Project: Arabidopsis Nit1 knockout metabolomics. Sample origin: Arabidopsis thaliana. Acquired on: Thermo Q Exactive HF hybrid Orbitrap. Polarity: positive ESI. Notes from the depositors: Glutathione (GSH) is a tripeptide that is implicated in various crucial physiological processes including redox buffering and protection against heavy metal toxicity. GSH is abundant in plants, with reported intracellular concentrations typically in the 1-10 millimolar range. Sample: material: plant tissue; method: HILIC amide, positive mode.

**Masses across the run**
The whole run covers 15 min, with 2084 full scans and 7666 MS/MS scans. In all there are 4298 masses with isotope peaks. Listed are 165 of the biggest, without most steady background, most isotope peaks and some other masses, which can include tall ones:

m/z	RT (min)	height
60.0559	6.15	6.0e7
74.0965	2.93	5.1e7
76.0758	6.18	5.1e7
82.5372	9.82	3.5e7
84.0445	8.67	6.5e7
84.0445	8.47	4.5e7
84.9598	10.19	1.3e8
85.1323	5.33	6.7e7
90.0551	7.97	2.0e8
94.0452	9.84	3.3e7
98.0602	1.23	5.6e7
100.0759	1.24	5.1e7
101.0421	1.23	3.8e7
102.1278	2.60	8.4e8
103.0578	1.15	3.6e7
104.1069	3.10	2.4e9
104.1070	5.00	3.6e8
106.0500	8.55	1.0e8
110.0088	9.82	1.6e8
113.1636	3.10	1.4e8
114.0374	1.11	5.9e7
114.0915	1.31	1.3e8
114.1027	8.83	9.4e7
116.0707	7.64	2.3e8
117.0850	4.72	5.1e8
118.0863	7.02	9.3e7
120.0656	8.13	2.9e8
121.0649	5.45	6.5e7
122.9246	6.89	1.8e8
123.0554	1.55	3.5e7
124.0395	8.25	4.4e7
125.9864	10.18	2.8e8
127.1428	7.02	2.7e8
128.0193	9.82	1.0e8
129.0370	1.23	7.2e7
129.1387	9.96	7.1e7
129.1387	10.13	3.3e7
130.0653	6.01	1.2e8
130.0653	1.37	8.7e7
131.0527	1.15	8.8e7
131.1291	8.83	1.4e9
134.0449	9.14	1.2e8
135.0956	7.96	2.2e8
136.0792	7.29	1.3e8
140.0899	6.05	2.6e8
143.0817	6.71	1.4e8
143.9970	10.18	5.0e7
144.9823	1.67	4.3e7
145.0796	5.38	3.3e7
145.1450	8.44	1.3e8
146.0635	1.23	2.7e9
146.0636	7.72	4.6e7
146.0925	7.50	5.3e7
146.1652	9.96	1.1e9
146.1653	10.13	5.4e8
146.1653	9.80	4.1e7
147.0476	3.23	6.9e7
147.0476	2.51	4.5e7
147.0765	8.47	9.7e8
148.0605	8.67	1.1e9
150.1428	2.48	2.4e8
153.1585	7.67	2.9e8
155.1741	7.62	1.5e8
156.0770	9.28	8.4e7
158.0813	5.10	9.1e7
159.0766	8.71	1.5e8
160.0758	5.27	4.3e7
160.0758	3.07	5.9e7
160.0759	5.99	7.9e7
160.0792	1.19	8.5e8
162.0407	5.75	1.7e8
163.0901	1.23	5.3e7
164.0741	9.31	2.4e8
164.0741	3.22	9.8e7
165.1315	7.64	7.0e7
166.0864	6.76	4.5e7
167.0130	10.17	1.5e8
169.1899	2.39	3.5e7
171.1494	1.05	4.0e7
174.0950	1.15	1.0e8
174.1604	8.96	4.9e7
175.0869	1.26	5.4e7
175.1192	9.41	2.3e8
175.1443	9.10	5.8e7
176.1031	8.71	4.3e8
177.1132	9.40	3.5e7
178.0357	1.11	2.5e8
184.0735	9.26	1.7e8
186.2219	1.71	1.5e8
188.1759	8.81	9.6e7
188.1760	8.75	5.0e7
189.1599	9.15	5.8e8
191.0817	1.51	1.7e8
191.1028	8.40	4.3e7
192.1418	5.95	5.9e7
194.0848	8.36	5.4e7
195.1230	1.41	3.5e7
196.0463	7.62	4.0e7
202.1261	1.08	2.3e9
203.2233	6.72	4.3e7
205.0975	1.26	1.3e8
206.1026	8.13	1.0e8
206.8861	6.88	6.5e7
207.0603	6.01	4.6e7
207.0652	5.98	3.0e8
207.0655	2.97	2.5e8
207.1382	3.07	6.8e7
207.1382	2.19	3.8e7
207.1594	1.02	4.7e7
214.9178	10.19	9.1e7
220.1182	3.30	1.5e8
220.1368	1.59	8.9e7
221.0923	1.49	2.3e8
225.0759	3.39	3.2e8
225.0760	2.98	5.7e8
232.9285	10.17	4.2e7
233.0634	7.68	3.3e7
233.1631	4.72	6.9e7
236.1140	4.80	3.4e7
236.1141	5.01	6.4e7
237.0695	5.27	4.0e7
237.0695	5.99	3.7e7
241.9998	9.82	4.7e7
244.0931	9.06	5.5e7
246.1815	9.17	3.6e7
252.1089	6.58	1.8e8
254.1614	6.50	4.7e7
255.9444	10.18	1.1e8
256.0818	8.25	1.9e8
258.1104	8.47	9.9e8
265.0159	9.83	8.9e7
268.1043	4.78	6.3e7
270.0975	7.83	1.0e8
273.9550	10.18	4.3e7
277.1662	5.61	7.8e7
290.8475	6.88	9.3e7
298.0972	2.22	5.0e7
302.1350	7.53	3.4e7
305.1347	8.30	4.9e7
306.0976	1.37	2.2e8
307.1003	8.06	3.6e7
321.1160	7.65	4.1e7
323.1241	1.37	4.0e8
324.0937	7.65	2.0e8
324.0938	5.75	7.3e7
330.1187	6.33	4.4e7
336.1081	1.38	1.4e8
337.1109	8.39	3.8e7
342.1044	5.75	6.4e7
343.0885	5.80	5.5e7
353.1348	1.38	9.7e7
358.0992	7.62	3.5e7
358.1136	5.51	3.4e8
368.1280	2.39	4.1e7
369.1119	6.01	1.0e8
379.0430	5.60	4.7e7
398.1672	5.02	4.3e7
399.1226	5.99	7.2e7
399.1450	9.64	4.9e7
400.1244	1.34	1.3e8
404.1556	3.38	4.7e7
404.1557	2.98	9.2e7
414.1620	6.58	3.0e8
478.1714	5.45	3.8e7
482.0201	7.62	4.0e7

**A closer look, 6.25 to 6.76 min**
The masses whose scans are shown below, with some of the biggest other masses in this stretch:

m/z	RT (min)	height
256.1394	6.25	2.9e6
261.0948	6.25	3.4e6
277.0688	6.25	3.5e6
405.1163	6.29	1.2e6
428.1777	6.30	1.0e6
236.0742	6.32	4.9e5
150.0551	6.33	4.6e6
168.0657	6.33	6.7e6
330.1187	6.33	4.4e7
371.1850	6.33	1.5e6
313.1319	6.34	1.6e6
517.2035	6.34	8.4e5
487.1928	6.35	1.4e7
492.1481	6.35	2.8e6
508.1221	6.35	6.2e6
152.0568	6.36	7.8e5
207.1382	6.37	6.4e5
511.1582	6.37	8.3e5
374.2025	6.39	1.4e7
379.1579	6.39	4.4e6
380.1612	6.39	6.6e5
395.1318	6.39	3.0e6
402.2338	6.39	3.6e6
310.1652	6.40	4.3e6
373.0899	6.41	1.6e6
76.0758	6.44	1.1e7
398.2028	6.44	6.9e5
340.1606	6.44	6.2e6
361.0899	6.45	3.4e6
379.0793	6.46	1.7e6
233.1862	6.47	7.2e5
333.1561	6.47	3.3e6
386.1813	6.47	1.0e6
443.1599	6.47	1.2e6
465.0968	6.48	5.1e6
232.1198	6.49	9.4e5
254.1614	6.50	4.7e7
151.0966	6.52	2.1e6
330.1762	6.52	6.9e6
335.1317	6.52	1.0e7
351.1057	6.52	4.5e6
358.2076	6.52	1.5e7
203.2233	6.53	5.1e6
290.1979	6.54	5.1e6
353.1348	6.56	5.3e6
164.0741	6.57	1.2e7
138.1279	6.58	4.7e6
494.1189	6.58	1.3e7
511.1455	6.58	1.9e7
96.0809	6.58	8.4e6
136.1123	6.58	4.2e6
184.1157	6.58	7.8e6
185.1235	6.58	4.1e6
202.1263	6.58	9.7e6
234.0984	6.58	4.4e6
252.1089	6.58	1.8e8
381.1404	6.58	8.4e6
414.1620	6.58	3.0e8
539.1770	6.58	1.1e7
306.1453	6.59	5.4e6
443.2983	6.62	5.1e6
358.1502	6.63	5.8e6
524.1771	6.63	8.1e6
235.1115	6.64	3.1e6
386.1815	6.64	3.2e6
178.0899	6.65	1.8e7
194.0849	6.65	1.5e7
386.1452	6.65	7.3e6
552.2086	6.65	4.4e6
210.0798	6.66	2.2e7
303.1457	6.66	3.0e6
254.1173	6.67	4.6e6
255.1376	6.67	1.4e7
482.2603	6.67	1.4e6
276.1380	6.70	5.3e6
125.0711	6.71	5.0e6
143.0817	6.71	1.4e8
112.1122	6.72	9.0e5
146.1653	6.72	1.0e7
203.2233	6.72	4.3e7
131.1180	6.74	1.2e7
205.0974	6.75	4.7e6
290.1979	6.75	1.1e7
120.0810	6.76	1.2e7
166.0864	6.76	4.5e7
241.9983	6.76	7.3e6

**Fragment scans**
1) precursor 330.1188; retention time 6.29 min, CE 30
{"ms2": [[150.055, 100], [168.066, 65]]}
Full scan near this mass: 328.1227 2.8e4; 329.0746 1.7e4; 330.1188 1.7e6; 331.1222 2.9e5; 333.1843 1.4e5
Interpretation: C14H20NO8+; most likely C14H19NO8 as [M+H]+. No structure assigned.
Annotated peaks:
  m/z 168.066 C8H10NO3+
  m/z 150.055 C8H8NO2+

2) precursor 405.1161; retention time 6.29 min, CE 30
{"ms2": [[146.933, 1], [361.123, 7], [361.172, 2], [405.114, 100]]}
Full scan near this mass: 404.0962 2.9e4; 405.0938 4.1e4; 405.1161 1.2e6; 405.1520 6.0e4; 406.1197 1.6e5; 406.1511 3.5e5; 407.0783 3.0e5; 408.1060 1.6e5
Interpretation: Composition C15H26KO10+; not identified further. Another ion of the same compound would help confirm this.

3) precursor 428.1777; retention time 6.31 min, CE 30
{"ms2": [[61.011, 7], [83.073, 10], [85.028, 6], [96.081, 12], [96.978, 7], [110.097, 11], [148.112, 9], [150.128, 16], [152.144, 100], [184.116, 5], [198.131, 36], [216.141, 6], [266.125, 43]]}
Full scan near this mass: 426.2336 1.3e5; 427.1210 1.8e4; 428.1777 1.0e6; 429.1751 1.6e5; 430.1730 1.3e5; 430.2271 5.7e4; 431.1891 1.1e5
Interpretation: Tentative composition C17H34NO7S2+.
Candidates for C17H33NO7S2 [M+H]+, with the chance of each:
  C[S+]([O-])CCCCCCCCCC(=NO)SC1OC(CO)C(O)C(O)C1O (in silico), p=0.15
  none of these, p=0.85
Annotated peaks:
  m/z 266.125 C11H24NO2S2+
  m/z 216.141 C11H22NOS+
  m/z 198.131 C11H20NS+
  m/z 184.116 C10H18NS+
  m/z 152.144 C10H18N+
  m/z 150.128 C10H16N+
  m/z 148.112 C10H14N+
  m/z 110.097 C7H12N+
  m/z 96.978 CH5OS2+
  m/z 96.081 C6H10N+
  m/z 85.028 C4H5O2+
  m/z 61.011 C2H5S+

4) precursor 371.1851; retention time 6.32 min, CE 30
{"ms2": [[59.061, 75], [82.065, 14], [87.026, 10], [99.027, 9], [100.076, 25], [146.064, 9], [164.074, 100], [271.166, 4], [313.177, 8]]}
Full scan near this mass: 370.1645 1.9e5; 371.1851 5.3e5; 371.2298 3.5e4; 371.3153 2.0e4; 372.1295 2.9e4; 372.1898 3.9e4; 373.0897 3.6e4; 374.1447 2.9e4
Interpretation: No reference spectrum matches. Formula: undetermined. Fragments with one fitting formula: 100.076 C5H10NO+, 82.065 C5H8N+, 59.061 C2H7N2+.

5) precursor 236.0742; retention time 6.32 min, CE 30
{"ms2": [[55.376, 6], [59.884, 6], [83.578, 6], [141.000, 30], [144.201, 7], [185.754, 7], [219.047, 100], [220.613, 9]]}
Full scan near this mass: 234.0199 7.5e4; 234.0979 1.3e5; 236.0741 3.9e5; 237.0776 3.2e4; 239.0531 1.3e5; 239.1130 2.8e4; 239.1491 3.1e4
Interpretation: Diphenylsulfone, O=S(=O)(c1ccccc1)c1ccccc1; C12H10O2S, [M+NH4]+. No standard was run. Class: Benzene and substituted derivatives.
Candidates for C12H10O2S [M+NH4]+, with the chance of each:
  Diphenylsulfone, O=S(=O)(c1ccccc1)c1ccccc1, p=0.95
  none of these, p=0.05
Annotated peaks:
  m/z 219.047 C12H11O2S+ loss of NH3
  m/z 141.000 C6H5O2S+ loss of C6H9N

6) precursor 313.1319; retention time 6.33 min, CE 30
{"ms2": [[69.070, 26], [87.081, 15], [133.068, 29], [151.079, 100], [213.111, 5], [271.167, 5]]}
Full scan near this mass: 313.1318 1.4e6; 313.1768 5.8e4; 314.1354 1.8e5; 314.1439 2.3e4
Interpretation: C12H25O7S+; most likely C12H24O7S as [M+H]+. No structure assigned.
Candidates for C12H24O7S [M+H]+, with the chance of each:
  C[S+]([O-])CCCCCOC1OC(CO)C(O)C(O)C1O (in silico), p=0.14
  none of these, p=0.86
Annotated peaks:
  m/z 151.079 C6H15O2S+
  m/z 133.068 C6H13OS+
  m/z 87.081 C5H11O+
  m/z 69.070 C5H9+

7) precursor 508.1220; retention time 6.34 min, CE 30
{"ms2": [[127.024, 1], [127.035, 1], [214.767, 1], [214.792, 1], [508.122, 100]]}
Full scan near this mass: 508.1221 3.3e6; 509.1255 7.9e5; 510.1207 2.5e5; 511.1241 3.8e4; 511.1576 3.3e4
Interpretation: Composition C21H27KNO11+; not identified further. Another ion of the same compound would help confirm this.

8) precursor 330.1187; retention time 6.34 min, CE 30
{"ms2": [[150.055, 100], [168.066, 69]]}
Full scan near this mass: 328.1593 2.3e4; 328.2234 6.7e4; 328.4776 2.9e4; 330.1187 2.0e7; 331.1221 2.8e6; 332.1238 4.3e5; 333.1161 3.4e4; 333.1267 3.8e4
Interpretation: C14H20NO8+; most likely C14H19NO8 as [M+H]+. No structure assigned.
Annotated peaks:
  m/z 168.066 C8H10NO3+
  m/z 150.055 C8H8NO2+

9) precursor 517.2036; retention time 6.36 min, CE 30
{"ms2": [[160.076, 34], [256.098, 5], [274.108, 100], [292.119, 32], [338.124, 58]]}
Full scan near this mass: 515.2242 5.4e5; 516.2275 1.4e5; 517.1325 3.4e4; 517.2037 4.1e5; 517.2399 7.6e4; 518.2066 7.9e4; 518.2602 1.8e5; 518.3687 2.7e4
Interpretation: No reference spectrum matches. Tentative formulas, best first: C22H33N2O12+, score 0.79. Under C22H33N2O12+: assigned ions: 338.124 C16H20NO7+, 292.119 C15H18NO5+, 274.108 C15H16NO4+, 256.098 C15H14NO3+, 160.076 C10H10NO+.

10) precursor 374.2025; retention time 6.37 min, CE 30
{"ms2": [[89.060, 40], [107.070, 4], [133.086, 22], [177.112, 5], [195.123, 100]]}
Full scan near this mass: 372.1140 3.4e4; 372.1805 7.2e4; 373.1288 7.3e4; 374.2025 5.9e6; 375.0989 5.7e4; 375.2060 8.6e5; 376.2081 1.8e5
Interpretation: Tentatively OCCOCCOCCOCCOC1OC(CO)C(O)C(O)C1O or a related isomer (C14H28O10, [M+NH4]+). Class: Organooxygen compounds.
Annotated peaks:
  m/z 195.123 C8H19O5+
  m/z 177.112 C8H17O4+
  m/z 133.086 C6H13O3+
  m/z 107.070 C4H11O3+
  m/z 89.060 C4H9O2+

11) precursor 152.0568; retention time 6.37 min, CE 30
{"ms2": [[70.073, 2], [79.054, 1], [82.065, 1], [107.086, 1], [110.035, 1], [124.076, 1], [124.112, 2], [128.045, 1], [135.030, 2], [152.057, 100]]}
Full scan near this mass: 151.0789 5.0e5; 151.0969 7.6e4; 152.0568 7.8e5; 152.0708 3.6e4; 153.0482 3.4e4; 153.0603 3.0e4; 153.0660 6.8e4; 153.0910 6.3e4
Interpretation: Composition C5H6N5O+; not identified further.

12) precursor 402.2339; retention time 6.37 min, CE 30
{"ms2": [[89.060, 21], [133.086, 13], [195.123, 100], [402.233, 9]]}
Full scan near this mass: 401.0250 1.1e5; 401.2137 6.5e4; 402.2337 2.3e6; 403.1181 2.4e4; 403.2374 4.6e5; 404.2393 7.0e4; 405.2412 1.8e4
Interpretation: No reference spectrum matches. Tentative formulas, best first: C16H36NO10+, score 0.85. If right, neutral C16H32O10, [M+NH4]+. Under C16H36NO10+: fragment formulas: 195.123 C8H19O5+, 133.086 C6H13O3+, 89.060 C4H9O2+.

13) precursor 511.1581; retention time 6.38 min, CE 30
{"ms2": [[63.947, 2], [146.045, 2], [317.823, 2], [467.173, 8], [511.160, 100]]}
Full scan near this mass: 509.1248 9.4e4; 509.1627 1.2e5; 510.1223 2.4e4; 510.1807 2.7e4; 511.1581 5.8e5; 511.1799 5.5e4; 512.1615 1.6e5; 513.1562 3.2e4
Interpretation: Composition C22H32KO11+; not identified further. Another ion of the same compound would help confirm this.

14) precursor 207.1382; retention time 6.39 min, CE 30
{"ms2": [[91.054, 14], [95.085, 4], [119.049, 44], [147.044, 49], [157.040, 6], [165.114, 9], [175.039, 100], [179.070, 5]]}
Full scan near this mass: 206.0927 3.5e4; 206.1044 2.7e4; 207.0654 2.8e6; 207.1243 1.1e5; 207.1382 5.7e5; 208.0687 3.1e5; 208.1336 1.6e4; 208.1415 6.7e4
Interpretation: Tentative composition C13H19O2+. Much of the strong signal is not assigned to this ion. The spectrum may be mixed.

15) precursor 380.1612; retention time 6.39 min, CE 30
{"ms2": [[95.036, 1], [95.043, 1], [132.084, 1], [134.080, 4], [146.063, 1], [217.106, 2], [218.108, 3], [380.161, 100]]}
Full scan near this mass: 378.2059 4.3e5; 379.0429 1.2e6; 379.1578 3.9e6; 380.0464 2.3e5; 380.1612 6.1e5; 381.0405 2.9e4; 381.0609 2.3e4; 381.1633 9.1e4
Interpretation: Composition C14H28NaO10+; not identified further. The selected precursor is its M+1 isotope peak.

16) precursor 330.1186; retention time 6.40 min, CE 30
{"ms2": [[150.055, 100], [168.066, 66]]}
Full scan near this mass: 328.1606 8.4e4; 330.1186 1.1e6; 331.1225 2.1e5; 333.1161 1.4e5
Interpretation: C14H20NO8+; most likely C14H19NO8 as [M+H]+. No structure assigned.
Annotated peaks:
  m/z 168.066 C8H10NO3+
  m/z 150.055 C8H8NO2+

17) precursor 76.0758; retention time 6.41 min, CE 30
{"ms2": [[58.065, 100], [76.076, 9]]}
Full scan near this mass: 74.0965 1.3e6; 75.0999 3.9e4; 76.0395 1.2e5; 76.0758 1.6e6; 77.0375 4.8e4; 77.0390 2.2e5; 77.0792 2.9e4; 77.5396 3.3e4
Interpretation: Likely 1-Amino-2-propanol, CC(O)CN (C3H9NO, [M+H]+). Class: Organonitrogen compounds.
Candidates for C3H9NO [M+H]+, with the chance of each:
  1-Amino-2-propanol, CC(O)CN, p=0.73
  3-Amino-1-propanol, NCCCO, p=0.08
  Alaninol, CC(N)CO, p=0.06
  none of these, p=0.13
Annotated peaks:
  m/z 76.076 precursor
  m/z 58.065 C3H8N+ loss of H2O

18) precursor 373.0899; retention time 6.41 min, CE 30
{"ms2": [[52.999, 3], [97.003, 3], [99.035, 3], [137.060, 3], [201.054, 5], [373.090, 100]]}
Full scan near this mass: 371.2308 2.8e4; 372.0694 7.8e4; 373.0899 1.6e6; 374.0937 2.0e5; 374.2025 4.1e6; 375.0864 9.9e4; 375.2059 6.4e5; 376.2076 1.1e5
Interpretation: Composition C14H22KO9+; not identified further. Another ion of the same compound would help confirm this.

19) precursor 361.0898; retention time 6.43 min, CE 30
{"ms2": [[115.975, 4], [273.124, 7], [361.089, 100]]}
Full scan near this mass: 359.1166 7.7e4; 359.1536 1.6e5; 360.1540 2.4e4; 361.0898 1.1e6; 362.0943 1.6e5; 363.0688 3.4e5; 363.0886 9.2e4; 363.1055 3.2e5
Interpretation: Composition C13H22KO9+; not identified further. Another ion of the same compound would help confirm this.

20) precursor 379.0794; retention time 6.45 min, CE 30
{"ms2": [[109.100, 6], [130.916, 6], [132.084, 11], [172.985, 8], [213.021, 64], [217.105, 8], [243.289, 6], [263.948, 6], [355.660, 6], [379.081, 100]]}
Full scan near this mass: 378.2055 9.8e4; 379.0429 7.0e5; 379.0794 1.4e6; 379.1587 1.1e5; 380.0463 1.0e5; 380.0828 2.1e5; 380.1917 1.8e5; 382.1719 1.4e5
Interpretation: Composition C16H20KO8+; not identified further. Another ion of the same compound would help confirm this.

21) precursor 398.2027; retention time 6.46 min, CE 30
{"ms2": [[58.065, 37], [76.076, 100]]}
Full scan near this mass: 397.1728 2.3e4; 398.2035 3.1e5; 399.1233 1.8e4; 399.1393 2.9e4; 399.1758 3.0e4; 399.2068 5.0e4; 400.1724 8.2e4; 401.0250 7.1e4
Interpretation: Tentative composition C16H32NO10+.
Annotated peaks:
  m/z 76.076 C3H10NO+
  m/z 58.065 C3H8N+

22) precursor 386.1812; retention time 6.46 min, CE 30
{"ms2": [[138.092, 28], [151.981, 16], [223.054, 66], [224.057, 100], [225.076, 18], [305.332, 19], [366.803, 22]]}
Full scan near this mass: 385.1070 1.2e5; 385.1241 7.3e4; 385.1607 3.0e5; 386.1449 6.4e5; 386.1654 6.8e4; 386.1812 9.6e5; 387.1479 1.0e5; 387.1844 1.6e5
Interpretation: Tentative composition C18H28NO8+. This scan alone may not settle the call.

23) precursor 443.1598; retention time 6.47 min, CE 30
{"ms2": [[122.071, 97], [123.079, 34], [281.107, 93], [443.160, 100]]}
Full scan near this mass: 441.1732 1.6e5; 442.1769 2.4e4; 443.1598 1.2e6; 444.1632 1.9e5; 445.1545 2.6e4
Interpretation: Tentative composition C18H27N4O7S+.
Candidates for C18H26N4O7S [M+H]+, with the chance of each:
  Cc1ncc(Cn2c(C)c(CCOC3OC(CO)C(O)C(O)C3O)sc2=O)c(N)n1 (in silico), p=0.17
  none of these, p=0.83
Annotated peaks:
  m/z 443.160 precursor
  m/z 281.107 C12H17N4O2S+
  m/z 123.079 C6H9N3+•
  m/z 122.071 C6H8N3+

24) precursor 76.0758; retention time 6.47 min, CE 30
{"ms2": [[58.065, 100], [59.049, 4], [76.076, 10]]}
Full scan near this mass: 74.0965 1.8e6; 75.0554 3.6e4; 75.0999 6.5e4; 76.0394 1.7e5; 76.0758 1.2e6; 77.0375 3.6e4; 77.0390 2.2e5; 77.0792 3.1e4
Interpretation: Likely 1-Amino-2-propanol, CC(O)CN (C3H9NO, [M+H]+). Class: Organonitrogen compounds.
Candidates for C3H9NO [M+H]+, with the chance of each:
  1-Amino-2-propanol, CC(O)CN, p=0.73
  3-Amino-1-propanol, NCCCO, p=0.08
  Alaninol, CC(N)CO, p=0.06
  none of these, p=0.13
Annotated peaks:
  m/z 76.076 precursor
  m/z 59.049 C3H7O+ loss of NH3
  m/z 58.065 C3H8N+ loss of H2O

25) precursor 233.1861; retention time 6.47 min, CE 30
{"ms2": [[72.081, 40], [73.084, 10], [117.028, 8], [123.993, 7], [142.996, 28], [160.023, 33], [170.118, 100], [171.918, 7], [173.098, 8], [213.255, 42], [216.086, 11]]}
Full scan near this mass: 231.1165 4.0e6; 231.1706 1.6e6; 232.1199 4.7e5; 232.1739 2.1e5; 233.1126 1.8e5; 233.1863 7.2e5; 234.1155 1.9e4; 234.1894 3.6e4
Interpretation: Tentative composition C11H25N2O3+.
Candidates for C11H21NO3 [M+NH4]+, with the chance of each:
  Ethyl 3-(N-butylacetamido)propionate, CCCCN(CCC(=O)OCC)C(C)=O, p=0.18
  none of these, p=0.82
Annotated peaks:
  m/z 170.118 C9H16NO2+
  m/z 72.081 C4H10N+

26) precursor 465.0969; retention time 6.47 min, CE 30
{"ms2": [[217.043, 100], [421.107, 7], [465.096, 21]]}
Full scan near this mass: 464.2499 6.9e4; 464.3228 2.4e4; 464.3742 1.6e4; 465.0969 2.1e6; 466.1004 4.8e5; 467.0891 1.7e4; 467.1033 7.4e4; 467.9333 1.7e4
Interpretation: Tentatively Hydroxycamalexin-#1 O-Malonylhexoside, O=C(O)CC(=O)OCC1OC(Oc2ccc3[nH]cc(-c4nccs4)c3c2)C(O)C(O)C1O or a related isomer (C20H20N2O9S, [M+H]+). Class: Indoles and derivatives.
Annotated peaks:
  m/z 465.096 precursor
  m/z 421.107 C19H21N2O7S+ loss of CO2
  m/z 217.043 C11H9N2OS+

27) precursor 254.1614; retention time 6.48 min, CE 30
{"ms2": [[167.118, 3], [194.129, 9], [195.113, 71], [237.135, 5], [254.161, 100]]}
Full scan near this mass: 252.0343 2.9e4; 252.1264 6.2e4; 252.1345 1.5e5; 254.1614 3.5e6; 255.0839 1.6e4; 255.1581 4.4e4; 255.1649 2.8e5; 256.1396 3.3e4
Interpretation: Tentatively Verpacamide A, NC(N)=NCCCC1NC(=O)C2CCCN2C1=O or a related isomer (C11H19N5O2, [M+H]+). Class: Carboxylic acids and derivatives.
Annotated peaks:
  m/z 254.161 precursor
  m/z 237.135 C11H17N4O2+ loss of NH3
  m/z 195.113 C10H15N2O2+ loss of CH5N3
  m/z 194.129 C10H16N3O+ loss of CH4N2O
  m/z 167.118 C9H15N2O+ loss of C2H5N3O

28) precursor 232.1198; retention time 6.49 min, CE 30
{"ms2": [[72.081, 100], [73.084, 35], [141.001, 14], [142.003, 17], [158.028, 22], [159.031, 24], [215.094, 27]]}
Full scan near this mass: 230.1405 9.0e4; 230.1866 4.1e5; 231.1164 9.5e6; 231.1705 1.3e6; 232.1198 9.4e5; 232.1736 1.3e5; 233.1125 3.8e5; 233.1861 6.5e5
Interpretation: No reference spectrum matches. Formula: undetermined. Losses from the precursor: NH3 to 215.094. Fragments with one fitting formula: 72.081 C4H10N+.

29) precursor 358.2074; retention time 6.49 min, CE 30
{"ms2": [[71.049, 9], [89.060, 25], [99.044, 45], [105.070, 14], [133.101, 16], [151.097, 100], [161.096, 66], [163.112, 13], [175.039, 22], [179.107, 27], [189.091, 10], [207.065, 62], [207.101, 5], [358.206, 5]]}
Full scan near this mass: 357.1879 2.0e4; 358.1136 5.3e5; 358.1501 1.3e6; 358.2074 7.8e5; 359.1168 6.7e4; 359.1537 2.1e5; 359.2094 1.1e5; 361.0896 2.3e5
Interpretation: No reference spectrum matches. Formula: undetermined. Fragments with one fitting formula: 151.097 C6H15O4+, 133.101 C10H13+, 105.070 C8H9+, 99.044 C5H7O2+, 89.060 C4H9O2+, 71.049 C4H7O+. Commonly read as 89.060 (polyethylene glycol unit), though other structures fit. The spectrum may be mixed.

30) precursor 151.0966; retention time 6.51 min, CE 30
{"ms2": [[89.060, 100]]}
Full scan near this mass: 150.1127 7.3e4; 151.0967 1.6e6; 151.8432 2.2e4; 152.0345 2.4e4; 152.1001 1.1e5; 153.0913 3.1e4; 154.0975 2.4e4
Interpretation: Tentatively Triethylene glycol, OCCOCCOCCO or a related isomer (C6H14O4, [M+H]+). Class: Organooxygen compounds.
Candidates for C6H14O4 [M+H]+, with the chance of each:
  Triethylene glycol, OCCOCCOCCO, p=0.48
  none of these, p=0.52
Annotated peaks:
  m/z 89.060 C4H9O2+ loss of C2H6O2

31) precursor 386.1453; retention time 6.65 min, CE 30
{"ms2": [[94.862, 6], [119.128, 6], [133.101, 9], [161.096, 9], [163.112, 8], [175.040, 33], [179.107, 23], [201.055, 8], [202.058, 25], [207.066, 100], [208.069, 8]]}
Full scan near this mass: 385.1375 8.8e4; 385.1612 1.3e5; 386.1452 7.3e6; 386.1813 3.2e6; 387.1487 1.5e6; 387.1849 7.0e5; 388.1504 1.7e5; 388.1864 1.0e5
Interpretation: Composition C17H24NO9+; not identified further.
Annotated peaks:
  m/z 207.066 C11H11O4+
  m/z 201.055 C12H9O3+
  m/z 179.107 C11H15O2+
  m/z 175.040 C10H7O3+
  m/z 163.112 C11H15O+
  m/z 161.096 C11H13O+
  m/z 133.101 C10H13+

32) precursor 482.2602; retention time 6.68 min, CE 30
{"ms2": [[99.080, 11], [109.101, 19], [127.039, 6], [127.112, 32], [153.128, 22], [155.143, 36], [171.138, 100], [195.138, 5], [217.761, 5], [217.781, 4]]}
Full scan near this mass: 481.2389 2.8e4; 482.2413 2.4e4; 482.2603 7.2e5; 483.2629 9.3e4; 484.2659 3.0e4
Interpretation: C21H40NO11+; most likely C21H36O11 as [M+NH4]+. No structure assigned.
Annotated peaks:
  m/z 195.138 C12H19O2+
  m/z 171.138 C10H19O2+
  m/z 155.143 C10H19O+
  m/z 153.128 C10H17O+
  m/z 127.112 C8H15O+
  m/z 127.039 C6H7O3+
  m/z 109.101 C8H13+
  m/z 99.080 C6H11O+

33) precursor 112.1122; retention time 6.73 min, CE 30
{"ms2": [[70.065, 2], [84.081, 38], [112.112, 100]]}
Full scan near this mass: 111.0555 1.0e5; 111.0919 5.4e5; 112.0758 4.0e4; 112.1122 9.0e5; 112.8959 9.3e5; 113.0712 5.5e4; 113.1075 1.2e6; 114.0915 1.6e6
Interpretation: Composition C7H14N+; not identified further. Possibly formed in the source.
Annotated peaks:
  m/z 112.112 precursor
  m/z 84.081 C5H10N+ loss of C2H4
  m/z 70.065 C4H8N+ loss of C3H6

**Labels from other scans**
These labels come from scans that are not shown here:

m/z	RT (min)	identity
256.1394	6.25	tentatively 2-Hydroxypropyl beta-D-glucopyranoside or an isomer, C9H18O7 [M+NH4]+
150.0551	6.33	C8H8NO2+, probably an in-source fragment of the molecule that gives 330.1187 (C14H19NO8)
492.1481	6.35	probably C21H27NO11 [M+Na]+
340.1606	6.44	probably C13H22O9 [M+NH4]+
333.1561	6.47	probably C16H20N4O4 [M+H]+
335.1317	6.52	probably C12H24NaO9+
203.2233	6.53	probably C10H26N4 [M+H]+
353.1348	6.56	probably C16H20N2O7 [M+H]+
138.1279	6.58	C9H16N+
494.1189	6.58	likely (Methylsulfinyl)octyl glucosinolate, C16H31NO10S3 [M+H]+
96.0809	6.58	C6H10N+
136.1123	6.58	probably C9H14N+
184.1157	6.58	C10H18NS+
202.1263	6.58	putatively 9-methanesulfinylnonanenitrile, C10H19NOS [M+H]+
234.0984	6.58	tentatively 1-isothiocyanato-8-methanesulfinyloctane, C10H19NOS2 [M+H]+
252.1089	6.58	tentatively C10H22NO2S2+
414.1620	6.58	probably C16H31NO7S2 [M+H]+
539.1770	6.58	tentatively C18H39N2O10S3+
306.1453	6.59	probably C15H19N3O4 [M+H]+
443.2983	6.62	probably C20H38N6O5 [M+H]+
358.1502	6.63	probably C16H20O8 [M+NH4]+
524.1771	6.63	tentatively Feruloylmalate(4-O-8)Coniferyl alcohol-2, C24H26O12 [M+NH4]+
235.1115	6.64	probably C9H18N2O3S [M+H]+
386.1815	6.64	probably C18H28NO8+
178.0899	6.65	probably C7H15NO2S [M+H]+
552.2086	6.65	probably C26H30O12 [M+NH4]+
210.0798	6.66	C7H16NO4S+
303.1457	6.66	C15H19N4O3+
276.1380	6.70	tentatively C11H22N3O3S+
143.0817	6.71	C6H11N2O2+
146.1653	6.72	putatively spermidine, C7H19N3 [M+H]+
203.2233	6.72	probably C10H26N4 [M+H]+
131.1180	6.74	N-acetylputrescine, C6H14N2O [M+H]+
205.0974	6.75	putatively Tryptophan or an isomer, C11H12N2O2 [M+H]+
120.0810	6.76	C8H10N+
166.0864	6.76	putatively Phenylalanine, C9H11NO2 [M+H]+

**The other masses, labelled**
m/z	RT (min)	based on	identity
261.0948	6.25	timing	probably [M+Na]+ of the molecule that gives 256.1394 (tentatively 2-Hydroxypropyl beta-D-glucopyranoside or an isomer)
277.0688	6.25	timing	probably [M+K]+ of the molecule that gives 256.1394 (tentatively 2-Hydroxypropyl beta-D-glucopyranoside or an isomer)
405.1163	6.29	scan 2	probably C15H26KO10+
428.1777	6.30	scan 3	tentatively C17H34NO7S2+
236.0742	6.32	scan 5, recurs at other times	Diphenylsulfone, C12H10O2S [M+NH4]+, usually a lab contaminant (perhaps background, or a peak's tail)
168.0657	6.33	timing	probably an in-source fragment of the molecule that gives 330.1187 (C14H19NO8)
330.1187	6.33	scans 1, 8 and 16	probably C14H19NO8 [M+H]+
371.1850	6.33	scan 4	no label
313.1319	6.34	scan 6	probably C12H24O7S [M+H]+
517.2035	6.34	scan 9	no label
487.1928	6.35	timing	probably [M+NH4]+ of the molecule that gives 492.1481 (C21H27NO11)
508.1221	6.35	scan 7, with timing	probably [M+K]+ of the molecule that gives 492.1481 (C21H27NO11)
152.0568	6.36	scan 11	probably C5H6N5O+
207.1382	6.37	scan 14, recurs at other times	tentatively C13H19O2+ (the spectrum may be mixed) (perhaps background, or a peak's tail)
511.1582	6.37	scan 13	probably C22H32KO11+
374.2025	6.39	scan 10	tentatively OCCOCCOCCOCCOC1OC(CO)C(O)C(O)C1O or an isomer, C14H28O10 [M+NH4]+, usually a lab contaminant
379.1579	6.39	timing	probably [M+Na]+ of the molecule that gives 374.2025 (tentatively OCCOCCOCCOCCOC1OC(CO)C(O)C(O)C1O or an isomer), usually a lab contaminant
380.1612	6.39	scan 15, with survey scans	probably an isotope peak of 379.1579
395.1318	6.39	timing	probably [M+K]+ of the molecule that gives 374.2025 (tentatively OCCOCCOCCOCCOC1OC(CO)C(O)C(O)C1O or an isomer), usually a lab contaminant
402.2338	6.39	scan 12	no label
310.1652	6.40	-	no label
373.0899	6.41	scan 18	probably C14H22KO9+
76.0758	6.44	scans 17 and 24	likely 1-Amino-2-propanol, C3H9NO [M+H]+
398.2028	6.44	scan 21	tentatively C16H32NO10+
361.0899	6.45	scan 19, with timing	probably [M+K]+ of the molecule that gives 340.1606 (C13H22O9)
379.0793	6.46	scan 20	probably C16H20KO8+
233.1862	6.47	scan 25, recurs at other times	tentatively C11H25N2O3+ (perhaps background, or a peak's tail)
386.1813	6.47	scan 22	tentatively C18H28NO8+
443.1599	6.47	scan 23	tentatively C18H27N4O7S+
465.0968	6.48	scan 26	tentatively Hydroxycamalexin-#1 O-Malonylhexoside or an isomer, C20H20N2O9S [M+H]+
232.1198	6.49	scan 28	no label
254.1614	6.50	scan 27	tentatively Verpacamide A or an isomer, C11H19N5O2 [M+H]+
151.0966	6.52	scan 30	tentatively Triethylene glycol or an isomer, C6H14O4 [M+H]+, usually a lab contaminant
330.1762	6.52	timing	probably [M+NH4]+ of the molecule that gives 335.1317 (C12H24O9)
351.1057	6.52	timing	probably [M+K]+ of the molecule that gives 335.1317 (C12H24O9)
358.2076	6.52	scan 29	no label
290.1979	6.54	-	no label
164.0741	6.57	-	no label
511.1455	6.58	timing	probably [M+NH4]+ of the molecule that gives 494.1189 (likely (Methylsulfinyl)octyl glucosinolate)
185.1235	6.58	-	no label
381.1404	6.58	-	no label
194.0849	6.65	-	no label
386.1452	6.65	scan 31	C17H24NO9+
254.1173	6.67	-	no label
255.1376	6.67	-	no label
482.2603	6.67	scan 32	probably C21H36O11 [M+NH4]+
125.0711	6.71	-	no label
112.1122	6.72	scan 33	C7H14N+
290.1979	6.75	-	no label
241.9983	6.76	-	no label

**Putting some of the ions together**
- At 6.25 min, 3 masses probably come from one molecule, tentatively 2-Hydroxypropyl beta-D-glucopyranoside or an isomer (C9H18O7): 256.1394 [M+NH4]+, 261.0948 [M+Na]+ and 277.0688 [M+K]+.
- At 6.33 min, 3 masses probably come from one molecule, C14H19NO8: 330.1187 [M+H]+, 150.0551 fragment and 168.0657 fragment.
- At 6.35 min, 3 masses probably come from one molecule, C21H27NO11: 492.1481 [M+Na]+, 487.1928 [M+NH4]+ and 508.1221 [M+K]+.
- At 6.39 min, 3 masses probably come from one molecule, tentatively OCCOCCOCCOCCOC1OC(CO)C(O)C(O)C1O or an isomer (C14H28O10), usually a lab contaminant: 374.2025 [M+NH4]+, 379.1579 [M+Na]+ and 395.1318 [M+K]+.
- At 6.44 min, 2 masses probably come from one molecule, C13H22O9: 340.1606 [M+NH4]+ and 361.0899 [M+K]+.
- At 6.52 min, 3 masses probably come from one molecule, C12H24O9: 335.1317 [M+Na]+, 330.1762 [M+NH4]+ and 351.1057 [M+K]+.
- At 6.58 min, 2 masses probably come from one molecule, likely (Methylsulfinyl)octyl glucosinolate (C16H31NO10S3): 494.1189 [M+H]+ and 511.1455 [M+NH4]+.